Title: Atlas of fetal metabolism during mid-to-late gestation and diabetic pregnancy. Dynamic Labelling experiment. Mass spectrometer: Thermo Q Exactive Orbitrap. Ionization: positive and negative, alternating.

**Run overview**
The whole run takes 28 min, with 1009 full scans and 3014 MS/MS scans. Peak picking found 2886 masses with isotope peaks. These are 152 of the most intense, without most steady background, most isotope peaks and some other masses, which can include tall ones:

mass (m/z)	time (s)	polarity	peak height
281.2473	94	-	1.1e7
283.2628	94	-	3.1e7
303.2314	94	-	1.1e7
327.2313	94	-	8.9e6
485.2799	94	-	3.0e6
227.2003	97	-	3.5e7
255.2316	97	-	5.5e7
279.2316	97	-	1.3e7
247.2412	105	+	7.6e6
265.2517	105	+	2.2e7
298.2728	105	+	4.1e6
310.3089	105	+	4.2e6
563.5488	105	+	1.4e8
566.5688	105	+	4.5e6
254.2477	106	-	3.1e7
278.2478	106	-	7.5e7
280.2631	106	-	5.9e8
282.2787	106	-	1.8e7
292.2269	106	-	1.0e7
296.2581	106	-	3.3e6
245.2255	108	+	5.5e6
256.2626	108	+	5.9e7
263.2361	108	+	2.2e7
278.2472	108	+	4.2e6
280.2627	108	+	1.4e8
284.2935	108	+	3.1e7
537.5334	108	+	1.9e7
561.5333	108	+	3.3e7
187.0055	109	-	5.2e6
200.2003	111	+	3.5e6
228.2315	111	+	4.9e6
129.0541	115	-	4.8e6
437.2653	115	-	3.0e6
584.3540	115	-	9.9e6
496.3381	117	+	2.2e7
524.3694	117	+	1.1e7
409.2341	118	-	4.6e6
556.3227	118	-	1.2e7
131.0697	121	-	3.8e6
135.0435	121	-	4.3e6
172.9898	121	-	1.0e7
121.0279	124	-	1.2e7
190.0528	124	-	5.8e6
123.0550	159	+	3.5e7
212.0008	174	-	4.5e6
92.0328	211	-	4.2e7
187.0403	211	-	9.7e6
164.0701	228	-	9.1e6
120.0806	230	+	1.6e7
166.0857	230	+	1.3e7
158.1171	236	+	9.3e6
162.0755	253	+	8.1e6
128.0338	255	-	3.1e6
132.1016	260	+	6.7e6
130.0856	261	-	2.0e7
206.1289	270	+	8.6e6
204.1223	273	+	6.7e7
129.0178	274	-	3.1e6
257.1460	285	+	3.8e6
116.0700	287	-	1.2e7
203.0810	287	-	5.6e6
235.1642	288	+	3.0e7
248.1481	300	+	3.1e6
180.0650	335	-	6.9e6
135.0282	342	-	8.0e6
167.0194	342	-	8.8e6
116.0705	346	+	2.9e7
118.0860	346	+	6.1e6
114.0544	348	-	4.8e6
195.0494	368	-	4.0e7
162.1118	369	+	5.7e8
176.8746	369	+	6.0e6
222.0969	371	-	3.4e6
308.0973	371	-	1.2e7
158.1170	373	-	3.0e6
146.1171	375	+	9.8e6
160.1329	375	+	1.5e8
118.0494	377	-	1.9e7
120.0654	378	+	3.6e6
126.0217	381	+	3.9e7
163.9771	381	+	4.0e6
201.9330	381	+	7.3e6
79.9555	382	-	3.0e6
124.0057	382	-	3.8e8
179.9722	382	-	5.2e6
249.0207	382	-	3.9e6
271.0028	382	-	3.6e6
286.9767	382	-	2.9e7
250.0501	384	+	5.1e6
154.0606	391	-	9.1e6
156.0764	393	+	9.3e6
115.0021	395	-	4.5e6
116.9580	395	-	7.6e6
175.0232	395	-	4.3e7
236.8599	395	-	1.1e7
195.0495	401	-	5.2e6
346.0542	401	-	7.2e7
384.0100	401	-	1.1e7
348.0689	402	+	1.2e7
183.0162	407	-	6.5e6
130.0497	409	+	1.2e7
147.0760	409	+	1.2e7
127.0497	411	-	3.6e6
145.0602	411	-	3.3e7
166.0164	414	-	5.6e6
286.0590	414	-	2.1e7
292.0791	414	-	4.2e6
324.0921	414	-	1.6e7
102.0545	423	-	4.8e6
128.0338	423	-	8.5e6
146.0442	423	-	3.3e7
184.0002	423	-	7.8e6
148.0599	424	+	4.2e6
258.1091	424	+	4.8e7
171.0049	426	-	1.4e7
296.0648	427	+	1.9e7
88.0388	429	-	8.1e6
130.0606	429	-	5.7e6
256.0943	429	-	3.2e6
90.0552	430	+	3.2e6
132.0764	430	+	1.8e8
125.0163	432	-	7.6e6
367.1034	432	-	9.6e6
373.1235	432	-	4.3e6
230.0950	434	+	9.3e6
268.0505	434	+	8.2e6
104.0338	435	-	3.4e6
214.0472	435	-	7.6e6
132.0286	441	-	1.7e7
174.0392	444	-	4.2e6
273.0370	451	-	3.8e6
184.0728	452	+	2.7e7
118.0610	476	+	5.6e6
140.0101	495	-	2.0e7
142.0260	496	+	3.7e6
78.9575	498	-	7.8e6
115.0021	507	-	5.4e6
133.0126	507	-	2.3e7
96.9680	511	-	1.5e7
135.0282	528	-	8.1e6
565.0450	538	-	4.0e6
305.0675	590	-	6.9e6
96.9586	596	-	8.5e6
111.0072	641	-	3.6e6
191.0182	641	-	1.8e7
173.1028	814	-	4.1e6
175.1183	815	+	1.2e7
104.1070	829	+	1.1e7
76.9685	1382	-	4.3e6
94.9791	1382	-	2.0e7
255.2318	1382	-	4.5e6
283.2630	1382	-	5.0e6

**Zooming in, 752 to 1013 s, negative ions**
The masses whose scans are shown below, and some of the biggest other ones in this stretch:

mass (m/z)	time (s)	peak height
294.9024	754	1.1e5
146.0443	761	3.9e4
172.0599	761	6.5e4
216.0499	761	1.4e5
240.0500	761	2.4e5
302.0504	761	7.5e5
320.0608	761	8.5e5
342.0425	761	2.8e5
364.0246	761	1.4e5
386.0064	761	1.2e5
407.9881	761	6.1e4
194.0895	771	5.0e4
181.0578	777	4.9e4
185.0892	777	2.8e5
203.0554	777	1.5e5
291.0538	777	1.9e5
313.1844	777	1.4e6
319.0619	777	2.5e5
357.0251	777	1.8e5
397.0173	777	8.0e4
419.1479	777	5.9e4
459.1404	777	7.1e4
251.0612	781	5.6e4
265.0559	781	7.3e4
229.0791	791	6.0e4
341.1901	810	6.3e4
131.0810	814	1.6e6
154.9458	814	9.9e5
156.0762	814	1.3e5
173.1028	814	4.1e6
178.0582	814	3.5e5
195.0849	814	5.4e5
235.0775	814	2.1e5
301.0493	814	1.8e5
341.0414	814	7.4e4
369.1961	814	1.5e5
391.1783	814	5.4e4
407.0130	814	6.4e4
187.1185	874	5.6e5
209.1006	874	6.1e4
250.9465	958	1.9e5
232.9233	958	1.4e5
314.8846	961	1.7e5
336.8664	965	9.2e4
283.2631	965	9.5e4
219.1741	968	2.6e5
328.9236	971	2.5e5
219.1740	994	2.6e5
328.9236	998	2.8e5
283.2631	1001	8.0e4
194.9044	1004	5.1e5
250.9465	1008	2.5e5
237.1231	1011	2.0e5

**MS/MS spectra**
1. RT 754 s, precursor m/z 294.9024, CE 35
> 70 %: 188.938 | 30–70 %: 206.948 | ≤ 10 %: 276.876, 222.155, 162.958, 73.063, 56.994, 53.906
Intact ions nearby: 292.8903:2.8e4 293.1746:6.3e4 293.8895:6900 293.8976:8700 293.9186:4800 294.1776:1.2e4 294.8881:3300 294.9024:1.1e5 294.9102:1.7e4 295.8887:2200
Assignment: Reads as inorganic or metal-containing ion.

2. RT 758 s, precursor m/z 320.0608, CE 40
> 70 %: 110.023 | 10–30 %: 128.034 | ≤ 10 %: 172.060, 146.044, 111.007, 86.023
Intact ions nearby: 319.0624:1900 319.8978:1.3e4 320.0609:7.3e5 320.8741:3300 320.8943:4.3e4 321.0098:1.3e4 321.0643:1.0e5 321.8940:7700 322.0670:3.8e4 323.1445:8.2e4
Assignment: Ion formula C11H14NO10-; adduct and structure open. This ion alone may not settle the call.

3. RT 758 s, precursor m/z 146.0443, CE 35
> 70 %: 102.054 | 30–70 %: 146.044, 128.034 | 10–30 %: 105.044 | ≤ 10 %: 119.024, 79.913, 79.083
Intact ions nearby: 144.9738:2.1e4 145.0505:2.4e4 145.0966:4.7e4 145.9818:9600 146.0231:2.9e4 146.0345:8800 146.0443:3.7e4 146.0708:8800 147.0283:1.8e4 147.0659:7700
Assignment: Losses from the precursor: H2O to 128.034, CO2 to 102.054. No formula scored well. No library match. The spectrum may be mixed.

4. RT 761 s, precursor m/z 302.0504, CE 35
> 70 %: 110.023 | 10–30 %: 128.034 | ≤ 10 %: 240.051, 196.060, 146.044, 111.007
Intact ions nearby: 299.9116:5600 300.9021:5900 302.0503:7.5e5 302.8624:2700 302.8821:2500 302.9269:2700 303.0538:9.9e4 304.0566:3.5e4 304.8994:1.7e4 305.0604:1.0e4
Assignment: Ion formula C11H12NO9-; adduct and structure open. This ion alone may not settle the call.

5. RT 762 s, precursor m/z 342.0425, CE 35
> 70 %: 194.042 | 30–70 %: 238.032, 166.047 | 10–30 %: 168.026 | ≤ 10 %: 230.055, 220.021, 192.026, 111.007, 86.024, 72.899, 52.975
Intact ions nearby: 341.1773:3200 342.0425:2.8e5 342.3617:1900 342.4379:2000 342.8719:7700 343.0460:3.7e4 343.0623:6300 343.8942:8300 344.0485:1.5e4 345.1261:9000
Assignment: Ion formula C11H13NNaO10-; adduct and structure open. This ion alone may not settle the call.

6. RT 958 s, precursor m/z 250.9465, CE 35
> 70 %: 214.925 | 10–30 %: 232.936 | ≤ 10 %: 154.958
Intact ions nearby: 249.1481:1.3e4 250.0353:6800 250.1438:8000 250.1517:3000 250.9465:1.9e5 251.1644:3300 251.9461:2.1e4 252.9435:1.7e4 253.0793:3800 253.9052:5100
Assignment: Reads as inorganic or metal-containing ion.

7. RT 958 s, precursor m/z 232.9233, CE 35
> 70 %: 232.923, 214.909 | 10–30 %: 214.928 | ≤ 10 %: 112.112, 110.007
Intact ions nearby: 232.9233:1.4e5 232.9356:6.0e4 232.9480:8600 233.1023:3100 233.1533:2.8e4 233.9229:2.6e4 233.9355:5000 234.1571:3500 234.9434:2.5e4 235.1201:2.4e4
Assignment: Reads as inorganic or metal-containing ion.

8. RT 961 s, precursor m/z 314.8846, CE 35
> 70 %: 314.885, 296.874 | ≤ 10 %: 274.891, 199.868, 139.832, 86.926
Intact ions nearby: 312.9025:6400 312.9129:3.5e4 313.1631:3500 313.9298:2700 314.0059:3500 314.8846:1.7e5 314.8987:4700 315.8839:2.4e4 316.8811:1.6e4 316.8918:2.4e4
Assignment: Reads as inorganic or metal-containing ion.

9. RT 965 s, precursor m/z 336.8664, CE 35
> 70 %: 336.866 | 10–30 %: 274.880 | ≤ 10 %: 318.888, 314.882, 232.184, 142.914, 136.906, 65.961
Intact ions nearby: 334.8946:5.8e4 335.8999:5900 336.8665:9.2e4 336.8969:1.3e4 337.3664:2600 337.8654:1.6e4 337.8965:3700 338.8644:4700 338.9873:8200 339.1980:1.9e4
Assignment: Reads as inorganic or metal-containing ion.

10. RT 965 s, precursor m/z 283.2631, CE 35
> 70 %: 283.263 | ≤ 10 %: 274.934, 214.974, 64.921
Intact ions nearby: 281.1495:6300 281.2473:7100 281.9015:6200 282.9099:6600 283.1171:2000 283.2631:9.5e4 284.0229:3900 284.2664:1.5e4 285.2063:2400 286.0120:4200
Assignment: Ion formula C18H35O2-; adduct and structure open.

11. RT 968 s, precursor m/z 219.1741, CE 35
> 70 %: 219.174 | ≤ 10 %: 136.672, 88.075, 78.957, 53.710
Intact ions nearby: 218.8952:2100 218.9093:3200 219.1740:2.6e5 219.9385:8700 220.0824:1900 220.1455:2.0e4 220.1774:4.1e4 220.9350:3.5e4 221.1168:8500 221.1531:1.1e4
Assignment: Best ion formula, uncertain: C15H23O-. A better scan would help confirm this.

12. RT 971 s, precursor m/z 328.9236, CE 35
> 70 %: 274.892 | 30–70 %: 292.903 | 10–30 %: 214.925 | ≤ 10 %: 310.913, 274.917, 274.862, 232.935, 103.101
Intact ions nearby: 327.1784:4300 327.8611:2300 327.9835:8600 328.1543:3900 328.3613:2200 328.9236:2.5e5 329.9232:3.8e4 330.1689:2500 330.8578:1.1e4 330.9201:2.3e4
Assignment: Reads as inorganic or metal-containing ion.

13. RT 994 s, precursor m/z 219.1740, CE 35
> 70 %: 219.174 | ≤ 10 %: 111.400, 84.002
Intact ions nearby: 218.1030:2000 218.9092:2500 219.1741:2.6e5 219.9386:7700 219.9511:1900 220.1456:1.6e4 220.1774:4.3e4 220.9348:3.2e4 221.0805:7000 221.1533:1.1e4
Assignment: Best ion formula, uncertain: C15H23O-. A better scan would help confirm this.

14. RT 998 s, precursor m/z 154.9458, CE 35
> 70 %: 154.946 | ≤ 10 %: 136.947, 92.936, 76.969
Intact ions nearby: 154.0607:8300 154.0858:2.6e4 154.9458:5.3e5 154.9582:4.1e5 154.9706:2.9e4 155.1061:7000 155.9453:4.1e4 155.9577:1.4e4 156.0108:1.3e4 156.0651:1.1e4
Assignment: Reads as inorganic or metal-containing ion. A better scan would help confirm this.

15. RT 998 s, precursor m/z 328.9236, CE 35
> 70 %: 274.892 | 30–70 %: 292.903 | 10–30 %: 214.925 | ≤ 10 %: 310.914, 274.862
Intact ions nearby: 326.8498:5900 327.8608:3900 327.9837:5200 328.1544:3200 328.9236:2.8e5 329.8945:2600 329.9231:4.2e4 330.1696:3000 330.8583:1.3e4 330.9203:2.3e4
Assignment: Reads as inorganic or metal-containing ion.

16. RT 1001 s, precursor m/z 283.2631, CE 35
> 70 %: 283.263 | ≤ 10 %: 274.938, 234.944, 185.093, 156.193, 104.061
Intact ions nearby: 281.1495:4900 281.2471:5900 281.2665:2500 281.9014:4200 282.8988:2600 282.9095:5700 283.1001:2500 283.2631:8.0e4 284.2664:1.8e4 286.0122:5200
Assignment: Best ion formula, uncertain: C18H35O2-.

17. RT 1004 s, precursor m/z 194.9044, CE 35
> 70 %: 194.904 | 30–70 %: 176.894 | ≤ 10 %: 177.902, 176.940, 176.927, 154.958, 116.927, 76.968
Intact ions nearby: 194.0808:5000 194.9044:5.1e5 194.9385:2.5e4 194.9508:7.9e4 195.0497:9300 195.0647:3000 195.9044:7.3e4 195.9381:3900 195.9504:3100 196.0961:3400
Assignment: Reads as inorganic or metal-containing ion.

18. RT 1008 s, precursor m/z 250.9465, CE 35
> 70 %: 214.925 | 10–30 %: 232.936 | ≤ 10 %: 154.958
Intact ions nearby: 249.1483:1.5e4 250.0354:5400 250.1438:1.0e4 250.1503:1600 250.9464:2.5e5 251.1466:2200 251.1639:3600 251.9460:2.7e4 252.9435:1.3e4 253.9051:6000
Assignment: Reads as inorganic or metal-containing ion.

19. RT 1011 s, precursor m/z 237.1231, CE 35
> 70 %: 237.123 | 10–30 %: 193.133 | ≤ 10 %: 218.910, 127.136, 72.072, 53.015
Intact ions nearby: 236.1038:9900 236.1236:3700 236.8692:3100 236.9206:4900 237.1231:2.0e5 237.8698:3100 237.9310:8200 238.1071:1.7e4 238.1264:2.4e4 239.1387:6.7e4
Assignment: Losses from the precursor: CO2 to 193.133. Small ions: 53.015 C2HN2-. No formula scored well. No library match.

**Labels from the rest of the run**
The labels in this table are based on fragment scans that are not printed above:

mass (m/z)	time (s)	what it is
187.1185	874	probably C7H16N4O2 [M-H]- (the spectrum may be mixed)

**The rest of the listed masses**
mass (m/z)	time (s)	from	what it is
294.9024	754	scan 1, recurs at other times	probably an inorganic or metal-containing ion (perhaps background, or a peak's tail)
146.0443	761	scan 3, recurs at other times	not assigned (perhaps background, or a peak's tail)
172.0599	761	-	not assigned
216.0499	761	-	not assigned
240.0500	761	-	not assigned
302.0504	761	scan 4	probably C11H12NO9-
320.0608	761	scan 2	probably C11H14NO10-
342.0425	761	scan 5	probably C11H13NNaO10-
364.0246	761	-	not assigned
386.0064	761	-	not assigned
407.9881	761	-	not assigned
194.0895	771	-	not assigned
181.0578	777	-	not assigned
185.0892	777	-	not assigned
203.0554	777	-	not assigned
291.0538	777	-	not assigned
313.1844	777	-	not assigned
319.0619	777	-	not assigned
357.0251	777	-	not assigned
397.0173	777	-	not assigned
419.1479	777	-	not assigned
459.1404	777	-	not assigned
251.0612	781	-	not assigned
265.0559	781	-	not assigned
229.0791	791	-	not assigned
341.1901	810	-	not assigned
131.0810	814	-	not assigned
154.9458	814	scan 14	probably an inorganic or metal-containing ion
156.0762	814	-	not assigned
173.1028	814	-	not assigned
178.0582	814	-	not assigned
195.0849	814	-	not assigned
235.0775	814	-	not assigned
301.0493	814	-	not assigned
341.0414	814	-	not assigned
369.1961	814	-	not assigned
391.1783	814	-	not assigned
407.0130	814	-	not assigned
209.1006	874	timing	probably [M+Na-2H]- of the molecule that gives 187.1185 (C7H16N4O2)
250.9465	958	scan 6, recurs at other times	probably an inorganic or metal-containing ion (perhaps background, or a peak's tail)
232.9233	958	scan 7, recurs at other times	probably an inorganic or metal-containing ion (perhaps background, or a peak's tail)
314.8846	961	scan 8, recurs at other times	probably an inorganic or metal-containing ion (perhaps background, or a peak's tail)
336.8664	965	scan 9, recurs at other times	probably an inorganic or metal-containing ion (perhaps background, or a peak's tail)
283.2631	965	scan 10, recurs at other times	probably C18H35O2- (perhaps background, or a peak's tail)
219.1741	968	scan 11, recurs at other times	tentatively C15H23O- (perhaps background, or a peak's tail)
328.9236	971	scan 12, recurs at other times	probably an inorganic or metal-containing ion (perhaps background, or a peak's tail)
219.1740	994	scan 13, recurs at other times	tentatively C15H23O- (perhaps background, or a peak's tail)
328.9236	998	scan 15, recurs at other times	probably an inorganic or metal-containing ion (perhaps background, or a peak's tail)
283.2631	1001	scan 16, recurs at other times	tentatively C18H35O2- (perhaps background, or a peak's tail)
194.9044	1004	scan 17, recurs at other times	probably an inorganic or metal-containing ion (perhaps background, or a peak's tail)
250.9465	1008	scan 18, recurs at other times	probably an inorganic or metal-containing ion (perhaps background, or a peak's tail)
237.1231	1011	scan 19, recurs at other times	not assigned (perhaps background, or a peak's tail)

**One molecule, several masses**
- At 874 s, 2 masses probably come from one molecule, C7H16N4O2: 187.1185 [M-H]- and 209.1006 [M+Na-2H]-.